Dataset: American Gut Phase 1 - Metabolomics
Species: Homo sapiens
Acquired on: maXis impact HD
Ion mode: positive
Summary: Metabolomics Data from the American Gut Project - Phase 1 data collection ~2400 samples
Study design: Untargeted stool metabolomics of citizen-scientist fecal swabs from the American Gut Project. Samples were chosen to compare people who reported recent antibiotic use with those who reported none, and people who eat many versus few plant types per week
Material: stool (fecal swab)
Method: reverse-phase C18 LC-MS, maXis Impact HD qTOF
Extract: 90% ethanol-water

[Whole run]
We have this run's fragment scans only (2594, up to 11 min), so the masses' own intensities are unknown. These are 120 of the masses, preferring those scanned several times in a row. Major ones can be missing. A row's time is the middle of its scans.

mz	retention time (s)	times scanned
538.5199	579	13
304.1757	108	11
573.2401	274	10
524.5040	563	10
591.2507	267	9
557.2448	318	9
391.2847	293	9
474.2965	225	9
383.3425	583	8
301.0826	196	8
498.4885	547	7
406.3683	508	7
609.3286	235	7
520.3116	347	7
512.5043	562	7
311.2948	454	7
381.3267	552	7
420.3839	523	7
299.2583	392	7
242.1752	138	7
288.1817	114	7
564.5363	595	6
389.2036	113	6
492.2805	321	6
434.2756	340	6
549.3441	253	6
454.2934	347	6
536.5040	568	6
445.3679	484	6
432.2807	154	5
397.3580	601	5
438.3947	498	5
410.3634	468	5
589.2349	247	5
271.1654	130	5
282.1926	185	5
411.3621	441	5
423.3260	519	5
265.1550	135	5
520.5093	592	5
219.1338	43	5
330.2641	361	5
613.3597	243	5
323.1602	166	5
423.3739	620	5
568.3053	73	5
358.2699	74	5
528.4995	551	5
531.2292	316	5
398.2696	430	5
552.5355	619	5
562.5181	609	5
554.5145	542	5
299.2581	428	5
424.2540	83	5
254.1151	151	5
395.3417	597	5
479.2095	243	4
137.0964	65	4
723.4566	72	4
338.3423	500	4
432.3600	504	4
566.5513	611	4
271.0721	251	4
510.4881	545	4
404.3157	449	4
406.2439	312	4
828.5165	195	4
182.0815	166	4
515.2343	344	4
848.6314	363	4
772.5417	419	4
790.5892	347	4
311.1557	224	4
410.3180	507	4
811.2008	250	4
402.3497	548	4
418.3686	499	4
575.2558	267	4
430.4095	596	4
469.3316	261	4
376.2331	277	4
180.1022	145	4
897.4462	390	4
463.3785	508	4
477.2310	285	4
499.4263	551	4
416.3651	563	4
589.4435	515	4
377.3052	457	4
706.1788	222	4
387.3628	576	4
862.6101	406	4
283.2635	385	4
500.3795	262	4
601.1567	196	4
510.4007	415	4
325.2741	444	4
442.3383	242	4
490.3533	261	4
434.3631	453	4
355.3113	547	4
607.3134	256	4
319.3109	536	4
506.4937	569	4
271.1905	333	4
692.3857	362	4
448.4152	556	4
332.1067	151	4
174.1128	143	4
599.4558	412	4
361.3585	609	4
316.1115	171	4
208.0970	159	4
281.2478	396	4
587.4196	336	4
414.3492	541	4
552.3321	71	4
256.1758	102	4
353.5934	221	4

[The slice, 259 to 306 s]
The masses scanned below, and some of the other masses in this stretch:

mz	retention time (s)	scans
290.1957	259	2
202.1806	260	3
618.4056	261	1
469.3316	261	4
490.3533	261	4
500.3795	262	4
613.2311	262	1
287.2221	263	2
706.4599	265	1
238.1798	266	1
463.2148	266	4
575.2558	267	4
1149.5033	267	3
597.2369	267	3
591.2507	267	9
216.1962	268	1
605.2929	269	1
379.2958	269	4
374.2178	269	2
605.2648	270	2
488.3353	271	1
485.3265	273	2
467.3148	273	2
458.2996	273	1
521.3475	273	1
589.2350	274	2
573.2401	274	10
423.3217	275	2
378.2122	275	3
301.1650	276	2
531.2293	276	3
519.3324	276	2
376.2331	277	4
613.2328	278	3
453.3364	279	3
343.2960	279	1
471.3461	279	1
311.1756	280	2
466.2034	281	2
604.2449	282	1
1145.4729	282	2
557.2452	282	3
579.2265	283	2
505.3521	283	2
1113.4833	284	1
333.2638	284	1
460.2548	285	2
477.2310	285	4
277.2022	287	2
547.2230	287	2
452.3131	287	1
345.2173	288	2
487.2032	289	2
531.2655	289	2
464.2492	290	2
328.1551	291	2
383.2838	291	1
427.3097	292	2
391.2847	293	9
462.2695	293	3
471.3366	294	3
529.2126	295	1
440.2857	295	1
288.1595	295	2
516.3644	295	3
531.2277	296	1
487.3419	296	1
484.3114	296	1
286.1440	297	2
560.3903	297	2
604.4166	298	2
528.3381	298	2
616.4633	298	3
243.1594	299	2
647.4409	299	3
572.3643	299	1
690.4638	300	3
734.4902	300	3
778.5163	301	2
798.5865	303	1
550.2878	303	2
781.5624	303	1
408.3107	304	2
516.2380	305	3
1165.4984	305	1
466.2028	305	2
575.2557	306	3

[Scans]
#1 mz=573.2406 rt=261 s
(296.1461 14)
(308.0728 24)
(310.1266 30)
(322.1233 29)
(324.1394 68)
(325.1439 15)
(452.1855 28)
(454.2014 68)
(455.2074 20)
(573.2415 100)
C33H34FN2O6+; most likely C33H33FN2O6 as [M+H]+. No structure assigned. Estimated probability 0.82.
Ranked candidates for C33H33FN2O6 [M+H]+:
- CC(C)C1(C(=O)Nc2ccccc2)C(=O)N(CCC2CC(O)CC(=O)O2)C(c2ccc(F)cc2)=C1c1ccc(O)cc1 (in silico) (9%)
- CC(C)C1(C(=O)Nc2ccccc2)C(=O)N(CCC2CC(O)CC(=O)O2)C(c2ccc(F)cc2O)=C1c1ccccc1 (in silico) (4%)
- other (87%)

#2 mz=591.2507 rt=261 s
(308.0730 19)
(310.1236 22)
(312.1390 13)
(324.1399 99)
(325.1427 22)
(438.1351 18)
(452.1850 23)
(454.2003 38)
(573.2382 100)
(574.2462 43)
C33H36FN2O7+; most likely C33H35FN2O7 as [M+H]+. No structure assigned. Estimated probability 0.76.

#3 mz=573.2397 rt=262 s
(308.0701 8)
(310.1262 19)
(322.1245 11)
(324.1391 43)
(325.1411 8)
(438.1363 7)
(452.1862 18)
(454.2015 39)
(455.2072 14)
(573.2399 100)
C33H34FN2O6+; most likely C33H33FN2O6 as [M+H]+. No structure assigned. Estimated probability 0.82.
Ranked candidates for C33H33FN2O6 [M+H]+:
- CC(C)C1(C(=O)Nc2ccccc2)C(=O)N(CCC2CC(O)CC(=O)O2)C(c2ccc(F)cc2)=C1c1ccc(O)cc1 (in silico) (9%)
- CC(C)C1(C(=O)Nc2ccccc2)C(=O)N(CCC2CC(O)CC(=O)O2)C(c2ccc(F)cc2O)=C1c1ccccc1 (in silico) (4%)
- other (87%)

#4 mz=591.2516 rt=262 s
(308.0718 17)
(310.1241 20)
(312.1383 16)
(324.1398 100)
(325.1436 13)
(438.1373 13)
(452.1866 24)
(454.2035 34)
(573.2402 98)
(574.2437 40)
C33H36FN2O7+; most likely C33H35FN2O7 as [M+H]+. No structure assigned. Estimated probability 0.76.

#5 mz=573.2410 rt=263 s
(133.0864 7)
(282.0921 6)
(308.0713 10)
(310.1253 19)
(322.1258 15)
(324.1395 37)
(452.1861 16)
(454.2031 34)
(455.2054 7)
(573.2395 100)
C33H34FN2O6+; most likely C33H33FN2O6 as [M+H]+. No structure assigned. Estimated probability 0.81.
Ranked candidates for C33H33FN2O6 [M+H]+:
- CC(C)C1(C(=O)Nc2ccccc2)C(=O)N(CCC2CC(O)CC(=O)O2)C(c2ccc(F)cc2)=C1c1ccc(O)cc1 (in silico) (9%)
- CC(C)C1(C(=O)Nc2ccccc2)C(=O)N(CCC2CC(O)CC(=O)O2)C(c2ccc(F)cc2O)=C1c1ccccc1 (in silico) (4%)
- other (87%)

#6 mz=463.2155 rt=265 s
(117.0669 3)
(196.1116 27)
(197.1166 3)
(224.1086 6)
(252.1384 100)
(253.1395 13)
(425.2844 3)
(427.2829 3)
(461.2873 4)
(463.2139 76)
[M+H]+ of C28H31ClN2O2; best candidate, uncertain: desmethyl loperamide, CNC(=O)C(CCN1CCC(O)(c2ccc(Cl)cc2)CC1)(c1ccccc1)c1ccccc1. A better scan would help confirm this. Estimated probability 0.53.
Ranked candidates for C28H31ClN2O2 [M+H]+:
- desmethyl loperamide, CNC(=O)C(CCN1CCC(O)(c2ccc(Cl)cc2)CC1)(c1ccccc1)c1ccccc1 (53%)
- other (47%)

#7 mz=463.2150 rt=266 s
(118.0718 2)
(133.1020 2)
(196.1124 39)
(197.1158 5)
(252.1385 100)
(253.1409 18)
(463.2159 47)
[M+H]+ of C28H31ClN2O2; best candidate, uncertain: desmethyl loperamide, CNC(=O)C(CCN1CCC(O)(c2ccc(Cl)cc2)CC1)(c1ccccc1)c1ccccc1. A better scan would help confirm this. Estimated probability 0.56.
Ranked candidates for C28H31ClN2O2 [M+H]+:
- desmethyl loperamide, CNC(=O)C(CCN1CCC(O)(c2ccc(Cl)cc2)CC1)(c1ccccc1)c1ccccc1 (56%)
- other (44%)

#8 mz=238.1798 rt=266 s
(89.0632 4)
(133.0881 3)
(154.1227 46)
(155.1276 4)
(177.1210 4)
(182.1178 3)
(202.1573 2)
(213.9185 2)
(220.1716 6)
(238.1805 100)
Ion formula probably C14H24NO2+. Estimated probability 0.70.

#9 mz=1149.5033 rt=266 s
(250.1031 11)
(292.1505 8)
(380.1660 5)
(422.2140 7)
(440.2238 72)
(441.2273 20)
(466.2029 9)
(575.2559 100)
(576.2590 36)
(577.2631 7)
Ion formula probably C66H71F2N4O12+. Some main peaks are unassigned, so the spectrum may be mixed.

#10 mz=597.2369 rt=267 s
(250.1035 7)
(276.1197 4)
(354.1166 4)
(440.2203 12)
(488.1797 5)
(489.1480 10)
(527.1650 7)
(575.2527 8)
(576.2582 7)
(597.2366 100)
C33H35FN2NaO6+; most likely C33H35FN2O6 as [M+Na]+. No structure assigned. Another ion of the same compound would help confirm this. Estimated probability 0.80.

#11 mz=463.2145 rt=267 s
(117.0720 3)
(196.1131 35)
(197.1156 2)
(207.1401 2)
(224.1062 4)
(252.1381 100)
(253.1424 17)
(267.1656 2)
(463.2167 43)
desmethyl loperamide, CNC(=O)C(CCN1CCC(O)(c2ccc(Cl)cc2)CC1)(c1ccccc1)c1ccccc1; C28H31ClN2O2, [M+H]+. No standard was run. Estimated probability 0.99.
Ranked candidates for C28H31ClN2O2 [M+H]+:
- desmethyl loperamide, CNC(=O)C(CCN1CCC(O)(c2ccc(Cl)cc2)CC1)(c1ccccc1)c1ccccc1 (99%)
- other (1%)

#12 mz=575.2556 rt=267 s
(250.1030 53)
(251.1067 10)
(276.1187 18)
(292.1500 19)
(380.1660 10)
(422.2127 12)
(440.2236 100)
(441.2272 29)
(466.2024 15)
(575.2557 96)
Elutes with scan 10, and the two masses fit one molecule, C33H35FN2O6, as [M+Na]+ there and [M+H]+ here. C33H35FN2O6, [M+H]+: para-Hydroxyatorvastatin or an isomer (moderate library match). CC(C)c1c(C(=O)Nc2ccc(O)cc2)c(-c2ccccc2)c(-c2ccc(F)cc2)n1CCC(O)CC(O)CC(=O)O Ambiguous: ortho-Hydroxyatorvastatin (CC(C)c1c(C(=O)Nc2ccccc2O)c(-c2ccccc2)c(-c2ccc(F)cc2)n1CCC(O)CC(O)CC(=O)O) fits too.

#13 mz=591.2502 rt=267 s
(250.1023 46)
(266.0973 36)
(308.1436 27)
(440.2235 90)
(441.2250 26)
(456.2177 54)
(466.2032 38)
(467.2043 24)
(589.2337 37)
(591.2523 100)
C33H36FN2O7+; most likely C33H35FN2O7 as [M+H]+. No structure assigned. Estimated probability 0.85.

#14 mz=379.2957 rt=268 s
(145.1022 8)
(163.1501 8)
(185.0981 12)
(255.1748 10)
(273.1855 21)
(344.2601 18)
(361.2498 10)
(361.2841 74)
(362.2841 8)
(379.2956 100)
Ion formula C22H39N2O3+; adduct and structure open.

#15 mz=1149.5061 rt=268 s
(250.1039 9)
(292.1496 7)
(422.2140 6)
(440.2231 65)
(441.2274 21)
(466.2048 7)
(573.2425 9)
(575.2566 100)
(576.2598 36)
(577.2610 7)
Appears at about the same time as scan 12, and the two masses fit one molecule, C33H35FN2O6, as [M+H]+ there and [2M+H]+ here. So this ion is probably C66H71F2N4O12+.

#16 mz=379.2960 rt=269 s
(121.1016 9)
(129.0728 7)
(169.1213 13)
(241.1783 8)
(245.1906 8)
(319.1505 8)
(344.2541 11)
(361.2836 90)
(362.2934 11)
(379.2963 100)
Ion formula C22H39N2O3+; adduct and structure open.

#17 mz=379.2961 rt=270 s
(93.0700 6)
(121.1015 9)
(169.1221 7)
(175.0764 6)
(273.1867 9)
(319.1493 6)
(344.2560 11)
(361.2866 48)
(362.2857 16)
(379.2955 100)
Ion formula probably C22H39N2O3+. Estimated probability 0.58.

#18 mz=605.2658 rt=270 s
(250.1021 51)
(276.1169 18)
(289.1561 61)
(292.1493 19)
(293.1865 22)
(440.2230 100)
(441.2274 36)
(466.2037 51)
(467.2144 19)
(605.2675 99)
Tentatively COc1cc(O)ccc1NC(=O)c1c(-c2ccccc2)c(-c2ccc(F)cc2)n(CCC(O)CC(O)CC(=O)O)c1C(C)C or a related isomer (C34H37FN2O7, [M+H]+). Estimated probability 0.51.
Ranked candidates for C34H37FN2O7 [M+H]+:
- COc1cc(O)ccc1NC(=O)c1c(-c2ccccc2)c(-c2ccc(F)cc2)n(CCC(O)CC(O)CC(=O)O)c1C(C)C (32%)
- CC(C)c1c(C(=O)Nc2ccc(CO)c(O)c2)c(-c2ccccc2)c(-c2ccc(F)cc2)n1CCC(O)CC(O)CC(=O)O (in silico) (8%)
- other (60%)

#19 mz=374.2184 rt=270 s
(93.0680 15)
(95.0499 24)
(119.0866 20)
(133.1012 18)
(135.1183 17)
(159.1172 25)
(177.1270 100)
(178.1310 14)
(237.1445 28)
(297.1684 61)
C18H32NO7+; most likely C18H28O7 as [M+NH4]+. No structure assigned. A better scan would help confirm this. Estimated probability 0.72.

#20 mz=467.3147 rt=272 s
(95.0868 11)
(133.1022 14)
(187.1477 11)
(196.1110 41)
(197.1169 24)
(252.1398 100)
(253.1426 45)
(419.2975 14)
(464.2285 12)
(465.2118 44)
Ion formula probably C30H43O4+. Another ion of the same compound would help confirm this.

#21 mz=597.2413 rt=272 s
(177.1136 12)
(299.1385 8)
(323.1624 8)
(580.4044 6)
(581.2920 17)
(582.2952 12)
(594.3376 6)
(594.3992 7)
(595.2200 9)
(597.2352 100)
Comes out with scan 12, and together they fit one molecule, C33H35FN2O6, as [M+H]+ there and [M+Na]+ here. From this scan alone: Not annotated.

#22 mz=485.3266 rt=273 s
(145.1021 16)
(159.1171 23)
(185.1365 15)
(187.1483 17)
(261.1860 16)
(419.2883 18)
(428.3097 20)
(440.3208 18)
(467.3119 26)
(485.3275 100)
Ion formula C30H45O5+; adduct and structure open.

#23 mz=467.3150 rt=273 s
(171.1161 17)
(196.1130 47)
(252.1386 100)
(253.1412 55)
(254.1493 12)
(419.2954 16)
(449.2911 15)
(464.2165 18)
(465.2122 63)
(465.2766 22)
Ion formula probably C30H43O4+. Another ion of the same compound would help confirm this. Some main peaks are unassigned, so the spectrum may be mixed.

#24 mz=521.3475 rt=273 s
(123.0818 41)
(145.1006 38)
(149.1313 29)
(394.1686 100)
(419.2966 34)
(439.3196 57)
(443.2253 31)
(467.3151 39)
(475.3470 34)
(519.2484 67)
Ion formula probably C30H49O7+.

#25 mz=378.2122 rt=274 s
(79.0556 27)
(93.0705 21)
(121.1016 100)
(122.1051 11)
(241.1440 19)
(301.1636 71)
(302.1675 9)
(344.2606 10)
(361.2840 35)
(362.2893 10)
C17H32NO8+; most likely C17H28O8 as [M+NH4]+. No structure assigned.

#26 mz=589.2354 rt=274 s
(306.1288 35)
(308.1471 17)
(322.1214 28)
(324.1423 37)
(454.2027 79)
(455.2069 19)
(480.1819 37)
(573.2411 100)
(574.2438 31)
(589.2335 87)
Not annotated.

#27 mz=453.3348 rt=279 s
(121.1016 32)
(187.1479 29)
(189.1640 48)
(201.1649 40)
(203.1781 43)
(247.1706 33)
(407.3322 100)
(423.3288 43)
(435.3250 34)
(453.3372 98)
Ion formula C30H45O3+; adduct and structure open. Estimated probability 1.00.

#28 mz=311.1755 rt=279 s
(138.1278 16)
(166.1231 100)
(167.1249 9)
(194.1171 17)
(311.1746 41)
C19H23N2O2+; most likely C19H22N2O2 as [M+H]+. No structure assigned. Estimated probability 0.90.

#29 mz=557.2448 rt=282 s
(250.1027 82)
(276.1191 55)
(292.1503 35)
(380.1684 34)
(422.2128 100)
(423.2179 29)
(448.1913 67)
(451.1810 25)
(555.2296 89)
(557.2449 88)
C33H34FN2O5+; most likely C33H33FN2O5 as [M+H]+. No structure assigned. Estimated probability 0.95. Class: Pyrroles.
Ranked candidates for C33H33FN2O5 [M+H]+:
- O-Hydroxyatorvastatin lactone, CC(C)c1c(C(=O)Nc2ccccc2O)c(-c2ccccc2)c(-c2ccc(F)cc2)n1CCC1CC(O)CC(=O)O1 (18%)
- P-Hydroxyatorvastatin lactone, CC(C)c1c(C(=O)Nc2ccc(O)cc2)c(-c2ccccc2)c(-c2ccc(F)cc2)n1CCC1CC(O)CC(=O)O1 (9%)
- other (73%)

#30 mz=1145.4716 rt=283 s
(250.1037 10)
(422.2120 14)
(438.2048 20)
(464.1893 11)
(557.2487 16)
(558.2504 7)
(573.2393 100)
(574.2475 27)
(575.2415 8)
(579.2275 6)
Ion formula probably C66H67F2N4O12+. Another ion of the same compound would help confirm this. Some main peaks are unassigned, so the spectrum may be mixed.

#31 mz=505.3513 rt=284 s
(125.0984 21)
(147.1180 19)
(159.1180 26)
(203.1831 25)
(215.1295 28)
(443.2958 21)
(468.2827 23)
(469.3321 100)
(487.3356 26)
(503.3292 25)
Ion formula probably C30H49O6+.

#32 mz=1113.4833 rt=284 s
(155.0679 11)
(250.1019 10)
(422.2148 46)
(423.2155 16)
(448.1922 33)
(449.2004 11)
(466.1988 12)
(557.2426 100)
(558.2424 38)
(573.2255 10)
Appears at about the same time as scan 29, and the two masses fit one molecule, C33H33FN2O5, as [M+H]+ there and [2M+H]+ here. That would make the ion C66H67F2N4O10+.

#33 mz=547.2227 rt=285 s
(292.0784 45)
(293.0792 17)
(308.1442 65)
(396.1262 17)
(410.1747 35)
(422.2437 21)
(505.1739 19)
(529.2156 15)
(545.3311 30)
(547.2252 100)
Unassigned.

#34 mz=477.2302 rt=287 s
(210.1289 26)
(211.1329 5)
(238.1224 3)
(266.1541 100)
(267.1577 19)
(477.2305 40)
Neutral formula C29H33ClN2O2 ([M+H]+); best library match Loperamide, SMILES CN(C)C(=O)C(CCN1CCC(O)(c2ccc(Cl)cc2)CC1)(c1ccccc1)c1ccccc1.

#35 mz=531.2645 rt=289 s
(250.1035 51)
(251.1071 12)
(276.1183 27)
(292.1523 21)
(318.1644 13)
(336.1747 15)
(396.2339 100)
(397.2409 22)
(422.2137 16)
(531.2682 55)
C32H36FN2O4+; most likely C32H35FN2O4 as [M+H]+. No structure assigned. Estimated probability 0.89.
Ranked candidates for C32H35FN2O4 [M+H]+:
- CC(O)CC(O)CCn1c(-c2ccc(F)cc2)c(-c2ccccc2)c(C(=O)Nc2ccc(O)cc2)c1C(C)C (in silico) (13%)
- CC(O)CC(O)CCn1c(-c2ccc(F)cc2)c(-c2ccccc2)c(C(=O)Nc2ccccc2O)c1C(C)C (in silico) (7%)
- other (80%)

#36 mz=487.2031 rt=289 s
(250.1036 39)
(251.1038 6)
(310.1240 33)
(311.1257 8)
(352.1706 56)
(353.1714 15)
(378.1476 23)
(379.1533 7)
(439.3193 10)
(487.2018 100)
C29H28FN2O4+; most likely C29H27FN2O4 as [M+H]+. No structure assigned. Estimated probability 0.93.
Ranked candidates for C29H27FN2O4 [M+H]+:
- CC(C)c1c(C(=O)Nc2ccc(O)cc2)c(-c2ccccc2)c(-c2ccc(F)cc2)n1CCC(=O)O (in silico) (22%)
- other (78%)

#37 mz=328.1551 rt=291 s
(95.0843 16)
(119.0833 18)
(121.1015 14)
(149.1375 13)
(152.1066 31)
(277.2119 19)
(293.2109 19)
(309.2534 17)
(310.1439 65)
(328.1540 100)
Ion formula probably C19H22NO4+.

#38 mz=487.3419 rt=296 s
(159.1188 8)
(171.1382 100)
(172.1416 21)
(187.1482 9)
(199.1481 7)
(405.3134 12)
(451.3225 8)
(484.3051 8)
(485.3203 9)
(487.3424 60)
Ion formula C30H47O5+; adduct and structure open. Estimated probability 0.99.
Ranked candidates for C30H46O5 [M+H]+:
- Quillaic acid, CC1(C)CCC2(C(=O)O)C(O)CC3(C)C(=CCC4C5(C)CCC(O)C(C)(C=O)C5CCC43C)C2C1 (13%)
- Bassic acid, CC1(C)CCC2(C(=O)O)CCC3(C)C(=CCC4C5(C)CC(O)C(O)C(C)(CO)C5=CCC43C)C2C1 (4%)
- 2alpha,19alpha-Dihydroxy-3-oxo-urs-12-en-28-oic acid, CC1CCC2(C(=O)O)CCC3(C)C(=CCC4C5(C)CC(O)C(=O)C(C)(C)C5CCC43C)C2C1(C)O (4%)
- other (79%)

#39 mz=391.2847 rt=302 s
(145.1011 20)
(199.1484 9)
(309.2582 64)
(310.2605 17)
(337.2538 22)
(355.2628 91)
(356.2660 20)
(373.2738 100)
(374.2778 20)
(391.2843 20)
C24H38O4, seen as [M+H]+. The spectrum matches 12-Ketolithocholic acid, CC(CCC(=O)O)C1CCC2C3CCC4CC(O)CCC4(C)C3CC(=O)C12C (MSI level 2). Isomers are not excluded.

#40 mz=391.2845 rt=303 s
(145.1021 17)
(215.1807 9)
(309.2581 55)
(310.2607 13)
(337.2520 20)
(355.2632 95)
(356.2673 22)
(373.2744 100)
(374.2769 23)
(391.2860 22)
[M+H]+ of 12-Ketolithocholic acid (C24H38O4); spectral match. CC(CCC(=O)O)C1CCC2C3CCC4CC(O)CCC4(C)C3CC(=O)C12C Regioisomers cannot be ruled out by MS2.

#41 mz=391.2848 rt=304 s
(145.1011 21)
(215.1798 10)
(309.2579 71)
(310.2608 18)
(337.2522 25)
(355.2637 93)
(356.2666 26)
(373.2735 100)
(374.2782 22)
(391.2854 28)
12-Ketolithocholic acid, C24H38O4, [M+H]+, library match (level 2). SMILES C1(C(C)CCC(=O)O)CCC2C3CCC4CC(O)CCC4(C)C3CC(=O)C12C

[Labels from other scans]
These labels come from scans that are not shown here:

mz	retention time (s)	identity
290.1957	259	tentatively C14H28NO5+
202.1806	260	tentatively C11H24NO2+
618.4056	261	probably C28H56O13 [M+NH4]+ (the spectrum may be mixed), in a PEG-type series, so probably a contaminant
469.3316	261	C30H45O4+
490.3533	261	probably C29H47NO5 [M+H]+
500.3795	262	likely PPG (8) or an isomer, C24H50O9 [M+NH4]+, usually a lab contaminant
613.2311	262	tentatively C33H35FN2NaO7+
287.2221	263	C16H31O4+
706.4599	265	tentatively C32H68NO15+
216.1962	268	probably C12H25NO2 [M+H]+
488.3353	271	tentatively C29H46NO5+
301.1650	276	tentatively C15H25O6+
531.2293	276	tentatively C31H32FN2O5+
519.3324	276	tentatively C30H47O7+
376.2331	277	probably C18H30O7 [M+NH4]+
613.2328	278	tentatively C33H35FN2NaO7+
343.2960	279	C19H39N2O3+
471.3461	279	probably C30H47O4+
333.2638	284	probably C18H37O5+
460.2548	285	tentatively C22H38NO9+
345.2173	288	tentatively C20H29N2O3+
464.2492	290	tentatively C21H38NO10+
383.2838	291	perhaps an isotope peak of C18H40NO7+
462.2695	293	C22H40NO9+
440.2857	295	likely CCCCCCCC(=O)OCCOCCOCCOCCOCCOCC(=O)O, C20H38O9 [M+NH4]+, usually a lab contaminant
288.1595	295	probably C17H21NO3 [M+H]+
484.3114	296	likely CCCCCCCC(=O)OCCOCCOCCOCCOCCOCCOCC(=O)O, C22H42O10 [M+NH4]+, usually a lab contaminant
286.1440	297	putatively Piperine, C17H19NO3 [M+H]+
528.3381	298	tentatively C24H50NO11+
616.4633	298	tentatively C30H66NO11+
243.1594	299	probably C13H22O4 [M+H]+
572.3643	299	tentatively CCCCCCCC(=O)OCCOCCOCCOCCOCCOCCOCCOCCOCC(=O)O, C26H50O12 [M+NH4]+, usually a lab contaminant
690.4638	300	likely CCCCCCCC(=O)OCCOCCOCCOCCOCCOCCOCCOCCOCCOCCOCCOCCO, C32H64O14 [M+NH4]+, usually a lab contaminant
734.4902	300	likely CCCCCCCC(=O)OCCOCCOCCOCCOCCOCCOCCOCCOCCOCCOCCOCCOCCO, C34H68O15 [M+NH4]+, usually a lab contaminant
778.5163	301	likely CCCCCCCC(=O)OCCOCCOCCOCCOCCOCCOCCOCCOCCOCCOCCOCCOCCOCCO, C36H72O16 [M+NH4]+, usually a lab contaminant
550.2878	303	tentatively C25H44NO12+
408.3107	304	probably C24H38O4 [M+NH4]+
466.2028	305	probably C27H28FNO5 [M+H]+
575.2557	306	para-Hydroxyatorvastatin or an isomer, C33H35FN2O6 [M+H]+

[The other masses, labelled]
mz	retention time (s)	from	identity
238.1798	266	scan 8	tentatively C14H24NO2+
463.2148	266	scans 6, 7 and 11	desmethyl loperamide, C28H31ClN2O2 [M+H]+
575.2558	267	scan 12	tentatively para-Hydroxyatorvastatin or an isomer, C33H35FN2O6 [M+H]+
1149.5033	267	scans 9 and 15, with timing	probably [2M+H]+ of the molecule that gives 575.2558 (tentatively para-Hydroxyatorvastatin or an isomer)
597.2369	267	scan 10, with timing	probably [M+Na]+ of the molecule that gives 575.2558 (tentatively para-Hydroxyatorvastatin or an isomer)
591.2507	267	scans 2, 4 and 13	probably C33H35FN2O7 [M+H]+
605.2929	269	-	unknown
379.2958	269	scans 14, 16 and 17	probably C22H39N2O3+
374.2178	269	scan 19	probably C18H28O7 [M+NH4]+
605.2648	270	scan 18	tentatively COc1cc(O)ccc1NC(=O)c1c(-c2ccccc2)c(-c2ccc(F)cc2)n(CCC(O)CC(O)CC(=O)O)c1C(C)C or an isomer, C34H37FN2O7 [M+H]+
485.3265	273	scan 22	probably C30H45O5+
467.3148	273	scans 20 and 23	tentatively C30H43O4+
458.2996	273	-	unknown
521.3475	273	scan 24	tentatively C30H49O7+
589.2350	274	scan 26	unknown
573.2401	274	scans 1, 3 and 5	probably C33H33FN2O6 [M+H]+
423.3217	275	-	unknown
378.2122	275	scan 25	probably C17H28O8 [M+NH4]+
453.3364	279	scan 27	C30H45O3+
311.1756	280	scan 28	probably C19H22N2O2 [M+H]+
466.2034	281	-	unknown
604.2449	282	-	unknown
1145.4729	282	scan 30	tentatively C66H67F2N4O12+ (the spectrum may be mixed)
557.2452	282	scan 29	probably C33H33FN2O5 [M+H]+
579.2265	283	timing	probably [M+Na]+ of the molecule that gives 557.2452 (C33H33FN2O5)
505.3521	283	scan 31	tentatively C30H49O6+
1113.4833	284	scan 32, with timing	probably [2M+H]+ of the molecule that gives 557.2452 (C33H33FN2O5)
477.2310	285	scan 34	putatively Loperamide, C29H33ClN2O2 [M+H]+
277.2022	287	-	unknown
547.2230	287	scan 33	unknown
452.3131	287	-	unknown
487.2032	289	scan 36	probably C29H27FN2O4 [M+H]+
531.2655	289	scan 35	probably C32H35FN2O4 [M+H]+
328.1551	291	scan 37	tentatively C19H22NO4+
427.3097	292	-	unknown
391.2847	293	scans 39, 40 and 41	putatively 12-Ketolithocholic acid, C24H38O4 [M+H]+
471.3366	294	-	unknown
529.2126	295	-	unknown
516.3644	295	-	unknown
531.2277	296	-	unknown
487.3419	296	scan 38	C30H47O5+
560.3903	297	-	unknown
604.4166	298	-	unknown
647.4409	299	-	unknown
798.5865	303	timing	probably [2M+NH4]+ of the molecule that gives 408.3107 (C24H38O4)
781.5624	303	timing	probably [2M+H]+ of the molecule that gives 408.3107 (C24H38O4)
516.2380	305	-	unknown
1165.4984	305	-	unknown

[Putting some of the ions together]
- At 267 s, 3 masses probably come from one molecule, tentatively para-Hydroxyatorvastatin or an isomer (C33H35FN2O6): 575.2558 [M+H]+, 597.2369 [M+Na]+ and 1149.5033 [2M+H]+.
- At 282 s, 3 masses probably come from one molecule, C33H33FN2O5: 557.2452 [M+H]+, 579.2265 [M+Na]+ and 1113.4833 [2M+H]+.
- At 304 s, 3 masses probably come from one molecule, C24H38O4: 408.3107 [M+NH4]+, 781.5624 [2M+H]+ and 798.5865 [2M+NH4]+.